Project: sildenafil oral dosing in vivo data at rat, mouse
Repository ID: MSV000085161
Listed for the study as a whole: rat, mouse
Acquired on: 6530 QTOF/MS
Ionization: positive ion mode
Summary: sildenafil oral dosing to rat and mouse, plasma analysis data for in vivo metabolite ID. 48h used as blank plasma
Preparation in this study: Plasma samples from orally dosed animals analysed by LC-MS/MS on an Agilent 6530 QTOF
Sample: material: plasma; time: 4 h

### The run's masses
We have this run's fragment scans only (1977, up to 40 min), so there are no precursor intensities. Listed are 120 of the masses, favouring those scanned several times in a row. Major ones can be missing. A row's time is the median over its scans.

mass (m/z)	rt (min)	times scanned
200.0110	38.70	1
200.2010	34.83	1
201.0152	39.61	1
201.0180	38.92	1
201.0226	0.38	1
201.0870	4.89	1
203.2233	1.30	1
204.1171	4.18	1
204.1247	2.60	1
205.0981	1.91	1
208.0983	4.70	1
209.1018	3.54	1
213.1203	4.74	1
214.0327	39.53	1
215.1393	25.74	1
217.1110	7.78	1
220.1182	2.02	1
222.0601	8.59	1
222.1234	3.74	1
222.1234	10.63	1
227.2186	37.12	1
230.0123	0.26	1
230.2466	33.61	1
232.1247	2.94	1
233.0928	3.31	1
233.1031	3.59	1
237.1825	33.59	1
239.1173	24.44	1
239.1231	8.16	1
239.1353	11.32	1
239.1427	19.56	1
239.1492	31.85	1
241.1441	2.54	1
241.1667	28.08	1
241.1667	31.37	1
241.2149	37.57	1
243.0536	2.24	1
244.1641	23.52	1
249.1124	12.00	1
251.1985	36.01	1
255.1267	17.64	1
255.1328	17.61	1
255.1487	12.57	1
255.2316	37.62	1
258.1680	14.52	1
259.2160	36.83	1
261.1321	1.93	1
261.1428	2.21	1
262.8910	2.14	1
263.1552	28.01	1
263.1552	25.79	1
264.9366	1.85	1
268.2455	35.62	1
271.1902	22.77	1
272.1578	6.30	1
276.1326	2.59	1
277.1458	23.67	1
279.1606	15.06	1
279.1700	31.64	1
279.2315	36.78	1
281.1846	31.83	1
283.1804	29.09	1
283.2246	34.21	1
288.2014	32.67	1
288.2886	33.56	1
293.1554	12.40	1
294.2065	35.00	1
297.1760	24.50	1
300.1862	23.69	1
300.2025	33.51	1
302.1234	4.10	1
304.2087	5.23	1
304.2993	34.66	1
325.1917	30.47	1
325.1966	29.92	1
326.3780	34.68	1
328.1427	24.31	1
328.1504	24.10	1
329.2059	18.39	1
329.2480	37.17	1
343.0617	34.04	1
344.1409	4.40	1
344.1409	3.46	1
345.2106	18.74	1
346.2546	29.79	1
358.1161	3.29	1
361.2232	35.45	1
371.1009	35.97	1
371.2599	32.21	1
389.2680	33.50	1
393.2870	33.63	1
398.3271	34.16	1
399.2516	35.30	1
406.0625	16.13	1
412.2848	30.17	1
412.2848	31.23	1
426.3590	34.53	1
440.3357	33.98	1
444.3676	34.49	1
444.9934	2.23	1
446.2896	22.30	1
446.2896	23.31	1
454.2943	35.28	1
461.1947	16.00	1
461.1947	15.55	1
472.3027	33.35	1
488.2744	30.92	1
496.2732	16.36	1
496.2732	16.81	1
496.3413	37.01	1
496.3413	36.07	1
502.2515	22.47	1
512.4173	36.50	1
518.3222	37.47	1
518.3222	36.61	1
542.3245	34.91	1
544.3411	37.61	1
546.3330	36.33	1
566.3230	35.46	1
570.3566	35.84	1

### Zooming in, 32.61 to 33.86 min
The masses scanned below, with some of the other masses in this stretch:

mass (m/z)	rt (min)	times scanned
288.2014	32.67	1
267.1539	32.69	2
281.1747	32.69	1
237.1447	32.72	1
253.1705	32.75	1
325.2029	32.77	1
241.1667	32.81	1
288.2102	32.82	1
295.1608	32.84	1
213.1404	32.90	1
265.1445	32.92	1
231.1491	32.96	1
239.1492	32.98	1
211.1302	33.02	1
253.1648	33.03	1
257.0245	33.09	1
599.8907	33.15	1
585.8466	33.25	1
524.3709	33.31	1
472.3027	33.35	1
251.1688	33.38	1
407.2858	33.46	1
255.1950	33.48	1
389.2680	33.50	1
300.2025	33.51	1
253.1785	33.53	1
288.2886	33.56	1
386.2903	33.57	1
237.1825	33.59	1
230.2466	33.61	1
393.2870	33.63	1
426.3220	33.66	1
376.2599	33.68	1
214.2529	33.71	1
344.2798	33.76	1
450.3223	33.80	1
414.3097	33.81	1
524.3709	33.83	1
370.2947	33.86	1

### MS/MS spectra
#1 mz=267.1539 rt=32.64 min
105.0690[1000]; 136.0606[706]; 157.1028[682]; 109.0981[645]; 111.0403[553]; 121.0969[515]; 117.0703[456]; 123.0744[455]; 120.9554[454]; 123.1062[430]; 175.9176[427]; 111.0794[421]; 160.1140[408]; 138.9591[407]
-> Precursor loses C6H10O4 to 121.0969. Fragments with one fitting formula: 117.0703 C9H9+.

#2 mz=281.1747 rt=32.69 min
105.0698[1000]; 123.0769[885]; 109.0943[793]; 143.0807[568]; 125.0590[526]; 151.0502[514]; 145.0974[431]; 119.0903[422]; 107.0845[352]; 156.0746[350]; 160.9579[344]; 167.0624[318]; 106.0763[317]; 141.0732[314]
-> The ion is C16H25O4+. Some main peaks are unassigned, so the spectrum may be mixed.

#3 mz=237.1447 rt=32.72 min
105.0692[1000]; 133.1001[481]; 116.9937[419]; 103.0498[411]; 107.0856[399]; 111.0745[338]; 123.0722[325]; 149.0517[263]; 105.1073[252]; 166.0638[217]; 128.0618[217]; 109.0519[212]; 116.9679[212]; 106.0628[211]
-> Fragments with one fitting formula: 103.0498 C3H7N2O2+.

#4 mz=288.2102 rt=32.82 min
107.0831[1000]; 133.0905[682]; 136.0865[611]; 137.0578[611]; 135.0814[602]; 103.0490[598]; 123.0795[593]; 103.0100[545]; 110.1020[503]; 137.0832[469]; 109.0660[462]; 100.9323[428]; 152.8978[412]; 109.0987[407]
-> Fragments with one fitting formula: 135.0814 C9H11O+, 109.0660 C7H9O+.

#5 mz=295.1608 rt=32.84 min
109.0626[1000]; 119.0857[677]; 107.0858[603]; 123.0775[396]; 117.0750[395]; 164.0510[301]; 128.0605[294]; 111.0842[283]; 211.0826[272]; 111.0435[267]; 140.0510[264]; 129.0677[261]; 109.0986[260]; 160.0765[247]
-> No annotation.

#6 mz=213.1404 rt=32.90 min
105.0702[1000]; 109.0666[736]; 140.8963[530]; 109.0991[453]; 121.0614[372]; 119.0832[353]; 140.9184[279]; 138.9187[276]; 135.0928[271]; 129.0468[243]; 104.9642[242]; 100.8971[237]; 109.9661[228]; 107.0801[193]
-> Precursor loses C6H6 to 135.0928. Fragments with one fitting formula: 105.0702 C8H9+.

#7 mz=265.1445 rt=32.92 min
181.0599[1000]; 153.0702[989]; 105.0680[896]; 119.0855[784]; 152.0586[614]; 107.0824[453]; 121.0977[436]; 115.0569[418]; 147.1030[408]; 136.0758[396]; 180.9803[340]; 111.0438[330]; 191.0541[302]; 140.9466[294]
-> Precursor loses C6H10O4 to 119.0855. Fragments with one fitting formula: 119.0855 C9H11+.

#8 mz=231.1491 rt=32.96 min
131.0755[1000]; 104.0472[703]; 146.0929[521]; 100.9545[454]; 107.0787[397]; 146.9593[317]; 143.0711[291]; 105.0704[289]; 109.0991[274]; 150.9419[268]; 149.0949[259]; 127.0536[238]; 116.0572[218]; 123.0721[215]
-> Tentative composition C14H19N2O+. Some main peaks are unassigned, so the spectrum may be mixed.

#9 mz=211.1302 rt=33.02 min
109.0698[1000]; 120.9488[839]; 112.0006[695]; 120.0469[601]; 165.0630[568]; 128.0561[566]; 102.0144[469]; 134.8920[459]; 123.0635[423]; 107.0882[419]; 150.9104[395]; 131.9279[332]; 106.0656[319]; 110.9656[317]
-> Unassigned.

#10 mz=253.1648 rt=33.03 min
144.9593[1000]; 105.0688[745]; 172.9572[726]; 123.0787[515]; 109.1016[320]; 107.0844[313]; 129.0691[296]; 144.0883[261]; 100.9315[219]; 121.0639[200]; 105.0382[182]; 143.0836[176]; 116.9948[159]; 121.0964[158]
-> Fragments with one fitting formula: 121.0964 C4H13N2O2+.

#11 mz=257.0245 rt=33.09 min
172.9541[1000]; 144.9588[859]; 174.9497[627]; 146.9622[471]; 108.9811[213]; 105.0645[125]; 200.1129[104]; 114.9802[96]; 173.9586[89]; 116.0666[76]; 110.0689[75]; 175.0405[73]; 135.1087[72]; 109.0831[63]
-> Likely inorganic or metal-containing ion. Confidence 0.80.

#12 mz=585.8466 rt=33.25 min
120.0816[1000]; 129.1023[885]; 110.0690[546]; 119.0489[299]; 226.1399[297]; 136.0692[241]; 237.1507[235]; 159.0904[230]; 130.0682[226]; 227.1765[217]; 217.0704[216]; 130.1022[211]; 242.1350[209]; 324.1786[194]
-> Fragments with one fitting formula: 120.0816 C8H10N+. Commonly read as 120.0816 (phenylalanine immonium), though other structures fit.

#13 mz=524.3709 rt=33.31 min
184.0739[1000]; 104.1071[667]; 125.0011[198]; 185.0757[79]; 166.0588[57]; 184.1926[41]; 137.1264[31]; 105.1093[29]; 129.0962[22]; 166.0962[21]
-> Fragments are those of a lysophosphatidylcholine. Mass fits LPC 18:0, C26H54NO7P, as [M+H]+.
Annotated peaks:
  104.1071: C5H14NO+
  125.0011: C2H6O4P+
  184.0739: C5H15NO4P+

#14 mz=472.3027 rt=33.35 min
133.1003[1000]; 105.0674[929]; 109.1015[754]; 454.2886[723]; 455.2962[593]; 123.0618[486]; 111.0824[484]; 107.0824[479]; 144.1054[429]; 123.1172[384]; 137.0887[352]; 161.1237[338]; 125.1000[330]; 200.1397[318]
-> Fragments with one fitting formula: 123.1172 C9H15+, 109.1015 C8H13+.

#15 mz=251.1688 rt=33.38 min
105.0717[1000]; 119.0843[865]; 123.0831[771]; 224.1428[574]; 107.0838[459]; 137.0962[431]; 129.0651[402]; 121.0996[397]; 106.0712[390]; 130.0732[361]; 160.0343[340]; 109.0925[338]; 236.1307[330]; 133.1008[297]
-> Unassigned.

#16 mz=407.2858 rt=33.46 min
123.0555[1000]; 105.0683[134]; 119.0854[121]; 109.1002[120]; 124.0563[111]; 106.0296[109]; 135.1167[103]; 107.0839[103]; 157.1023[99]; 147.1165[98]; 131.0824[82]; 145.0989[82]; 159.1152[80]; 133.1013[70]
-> Fragments with one fitting formula: 157.1023 C12H13+, 147.1165 C11H15+, 135.1167 C10H15+, 133.1013 C10H13+, 119.0854 C9H11+.

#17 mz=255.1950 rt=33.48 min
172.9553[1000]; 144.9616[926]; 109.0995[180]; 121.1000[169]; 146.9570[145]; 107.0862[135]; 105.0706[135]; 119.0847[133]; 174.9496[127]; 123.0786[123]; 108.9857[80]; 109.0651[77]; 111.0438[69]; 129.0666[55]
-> Tentative composition C15H27O3+. The call may need more than this one scan. Some main peaks are unassigned, so the spectrum may be mixed.

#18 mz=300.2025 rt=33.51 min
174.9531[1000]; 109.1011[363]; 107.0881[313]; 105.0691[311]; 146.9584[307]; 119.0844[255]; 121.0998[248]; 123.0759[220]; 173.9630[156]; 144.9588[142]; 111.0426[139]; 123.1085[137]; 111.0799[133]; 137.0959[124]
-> Fragments with one fitting formula: 109.1011 C8H13+.

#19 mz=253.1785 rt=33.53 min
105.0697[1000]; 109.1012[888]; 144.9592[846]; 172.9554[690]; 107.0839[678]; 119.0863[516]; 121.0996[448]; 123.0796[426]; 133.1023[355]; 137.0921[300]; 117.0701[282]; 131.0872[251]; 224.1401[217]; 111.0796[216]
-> Fragments with one fitting formula: 109.1012 C8H13+, 105.0697 C8H9+.

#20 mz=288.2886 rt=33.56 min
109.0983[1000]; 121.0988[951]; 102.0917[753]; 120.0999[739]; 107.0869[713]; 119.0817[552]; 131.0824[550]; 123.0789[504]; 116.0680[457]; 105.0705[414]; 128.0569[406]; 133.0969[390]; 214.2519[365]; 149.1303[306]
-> Unknown.

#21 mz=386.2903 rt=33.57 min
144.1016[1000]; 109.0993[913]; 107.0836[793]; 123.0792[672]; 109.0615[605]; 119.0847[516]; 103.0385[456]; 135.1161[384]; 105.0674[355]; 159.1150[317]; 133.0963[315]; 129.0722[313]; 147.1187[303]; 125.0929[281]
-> The ion is C21H40NO5+. Some main peaks are unassigned, so the spectrum may be mixed.

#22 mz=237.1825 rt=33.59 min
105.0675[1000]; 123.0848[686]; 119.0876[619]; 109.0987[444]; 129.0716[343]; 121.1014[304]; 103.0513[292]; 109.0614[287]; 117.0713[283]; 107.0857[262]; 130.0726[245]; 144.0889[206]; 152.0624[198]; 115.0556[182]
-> Not annotated.

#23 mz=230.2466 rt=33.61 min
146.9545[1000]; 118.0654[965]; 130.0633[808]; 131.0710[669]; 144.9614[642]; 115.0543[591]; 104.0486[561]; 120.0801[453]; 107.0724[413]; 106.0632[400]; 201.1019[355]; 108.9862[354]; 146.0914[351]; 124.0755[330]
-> Unknown.

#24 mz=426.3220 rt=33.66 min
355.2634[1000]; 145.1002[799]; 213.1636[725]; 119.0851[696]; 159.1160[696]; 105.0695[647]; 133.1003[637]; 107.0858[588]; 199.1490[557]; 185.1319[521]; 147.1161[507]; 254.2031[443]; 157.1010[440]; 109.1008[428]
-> Formula C24H40O5, ion [M+NH4]+. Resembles cholic acid (CC(CCC(=O)O)C1CCC2C3C(O)CC4CC(O)CCC4(C)C3CC(O)C12C) but not peak for peak; possibly an isomer.
Annotated peaks:
  105.0695: C8H9+
  107.0858: C8H11+
  109.1008: C8H13+
  119.0851: C9H11+
  133.1003: C10H13+
  145.1002: C11H13+
  147.1161: C11H15+
  157.1010: C12H13+
  159.1160: C12H15+
  185.1319: C14H17+
  199.1490: C15H19+
  213.1636: C16H21+
  355.2634: C24H35O2+

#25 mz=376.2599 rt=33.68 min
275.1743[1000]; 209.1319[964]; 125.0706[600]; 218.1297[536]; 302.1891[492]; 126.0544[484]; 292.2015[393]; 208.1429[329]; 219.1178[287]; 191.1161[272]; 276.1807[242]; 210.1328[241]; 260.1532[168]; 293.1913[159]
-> [M+H]+ of C21H33N3O3; best candidate, uncertain: CC(C)(C)C(=O)Nc1cc(NC(=O)C(C)(C)C)cc(NC(=O)C(C)(C)C)c1. Confidence 0.67. Likely class: Benzene and substituted derivatives.
Candidates for C21H33N3O3 [M+H]+, with the chance of each:
  CC(C)(C)C(=O)Nc1cc(NC(=O)C(C)(C)C)cc(NC(=O)C(C)(C)C)c1: 0.67
  other: 0.33
Annotated peaks:
  125.0706: C6H9N2O+
  126.0544: C6H8NO2+
  208.1429: C11H18N3O+
  218.1297: C12H16N3O+
  260.1532: C15H20N2O2+•
  275.1743: C16H23N2O2+
  292.2015: C16H26N3O2+ (C5H8O lost)
  302.1891: C19H26O3+•

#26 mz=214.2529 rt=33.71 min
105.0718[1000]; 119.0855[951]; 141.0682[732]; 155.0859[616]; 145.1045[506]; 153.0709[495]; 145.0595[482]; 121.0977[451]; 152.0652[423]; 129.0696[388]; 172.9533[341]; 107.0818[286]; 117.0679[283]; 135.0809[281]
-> Tentative composition C14H32N+. Some main peaks are unassigned, so the spectrum may be mixed.

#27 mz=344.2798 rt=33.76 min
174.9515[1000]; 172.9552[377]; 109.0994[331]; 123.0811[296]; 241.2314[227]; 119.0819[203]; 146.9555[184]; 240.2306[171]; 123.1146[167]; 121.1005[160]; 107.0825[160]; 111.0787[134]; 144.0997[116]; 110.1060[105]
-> Tentative composition C19H38NO4+. Some main peaks are unassigned, so the spectrum may be mixed.

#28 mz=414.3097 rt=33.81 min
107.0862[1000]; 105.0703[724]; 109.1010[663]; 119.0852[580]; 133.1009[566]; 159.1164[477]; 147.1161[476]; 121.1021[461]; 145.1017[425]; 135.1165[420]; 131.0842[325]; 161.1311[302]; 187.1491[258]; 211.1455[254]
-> Fragments with one fitting formula: 159.1164 C12H15+, 145.1017 C11H13+, 135.1165 C10H15+, 133.1009 C10H13+, 121.1021 C9H13+, 119.0852 C9H11+, 109.1010 C8H13+, 107.0862 C8H11+, 105.0703 C8H9+.

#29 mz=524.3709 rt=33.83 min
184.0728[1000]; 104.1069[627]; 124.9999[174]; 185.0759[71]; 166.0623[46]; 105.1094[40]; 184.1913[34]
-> LPC 18:0, C26H54NO7P, [M+H]+; lysophosphatidylcholine by its class-specific fragments.
Annotated peaks:
  104.1069: C5H14NO+
  124.9999: C2H6O4P+
  166.0623: C5H13NO3P+
  184.0728: C5H15NO4P+

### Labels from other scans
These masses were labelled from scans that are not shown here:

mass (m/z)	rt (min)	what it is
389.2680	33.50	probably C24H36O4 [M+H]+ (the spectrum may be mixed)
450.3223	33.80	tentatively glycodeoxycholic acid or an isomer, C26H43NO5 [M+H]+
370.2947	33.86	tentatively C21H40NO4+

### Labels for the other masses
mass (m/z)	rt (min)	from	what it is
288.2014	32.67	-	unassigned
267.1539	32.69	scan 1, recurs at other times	unassigned (perhaps background, or a peak's tail)
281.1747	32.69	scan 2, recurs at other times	probably C16H25O4+ (the spectrum may be mixed) (perhaps background, or a peak's tail)
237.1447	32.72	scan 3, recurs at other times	unassigned (perhaps background, or a peak's tail)
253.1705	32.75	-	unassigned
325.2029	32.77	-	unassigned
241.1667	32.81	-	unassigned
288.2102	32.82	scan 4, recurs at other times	unassigned (perhaps background, or a peak's tail)
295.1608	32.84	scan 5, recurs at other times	unassigned (perhaps background, or a peak's tail)
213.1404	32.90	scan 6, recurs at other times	unassigned (perhaps background, or a peak's tail)
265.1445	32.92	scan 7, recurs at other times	unassigned (perhaps background, or a peak's tail)
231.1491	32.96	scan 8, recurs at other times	tentatively C14H19N2O+ (the spectrum may be mixed) (perhaps background, or a peak's tail)
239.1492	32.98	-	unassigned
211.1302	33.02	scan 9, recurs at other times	unassigned (perhaps background, or a peak's tail)
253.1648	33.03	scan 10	unassigned
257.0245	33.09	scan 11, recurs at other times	probably an inorganic or metal-containing ion (perhaps background, or a peak's tail)
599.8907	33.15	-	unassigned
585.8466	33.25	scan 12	unassigned
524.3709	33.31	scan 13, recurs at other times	LPC 18:0, C26H54NO7P [M+H]+ (perhaps background, or a peak's tail)
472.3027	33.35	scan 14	unassigned
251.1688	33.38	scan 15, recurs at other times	unassigned (perhaps background, or a peak's tail)
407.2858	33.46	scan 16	unassigned
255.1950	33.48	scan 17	tentatively C15H27O3+ (the spectrum may be mixed)
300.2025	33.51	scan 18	unassigned
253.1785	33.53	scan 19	unassigned
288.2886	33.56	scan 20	unassigned
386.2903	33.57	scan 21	probably C21H40NO5+ (the spectrum may be mixed)
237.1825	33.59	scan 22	unassigned
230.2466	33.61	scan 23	unassigned
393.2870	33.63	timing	probably [M+NH4]+ of the molecule that gives 376.2599 (C21H33N3O3), usually a lab contaminant
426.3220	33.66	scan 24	tentatively cholic acid or an isomer, C24H40O5 [M+NH4]+
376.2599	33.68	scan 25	tentatively CC(C)(C)C(=O)Nc1cc(NC(=O)C(C)(C)C)cc(NC(=O)C(C)(C)C)c1, C21H33N3O3 [M+H]+, usually a lab contaminant
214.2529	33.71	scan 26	tentatively C14H32N+ (the spectrum may be mixed)
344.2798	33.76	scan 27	tentatively C19H38NO4+ (the spectrum may be mixed)
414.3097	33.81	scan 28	unassigned
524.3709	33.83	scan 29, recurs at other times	LPC 18:0, C26H54NO7P [M+H]+ (perhaps background, or a peak's tail)

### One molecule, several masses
- At 33.68 min, 2 masses probably come from one molecule, tentatively CC(C)(C)C(=O)Nc1cc(NC(=O)C(C)(C)C)cc(NC(=O)C(C)(C)C)c1 (C21H33N3O3), usually a lab contaminant: 376.2599 [M+H]+ and 393.2870 [M+NH4]+.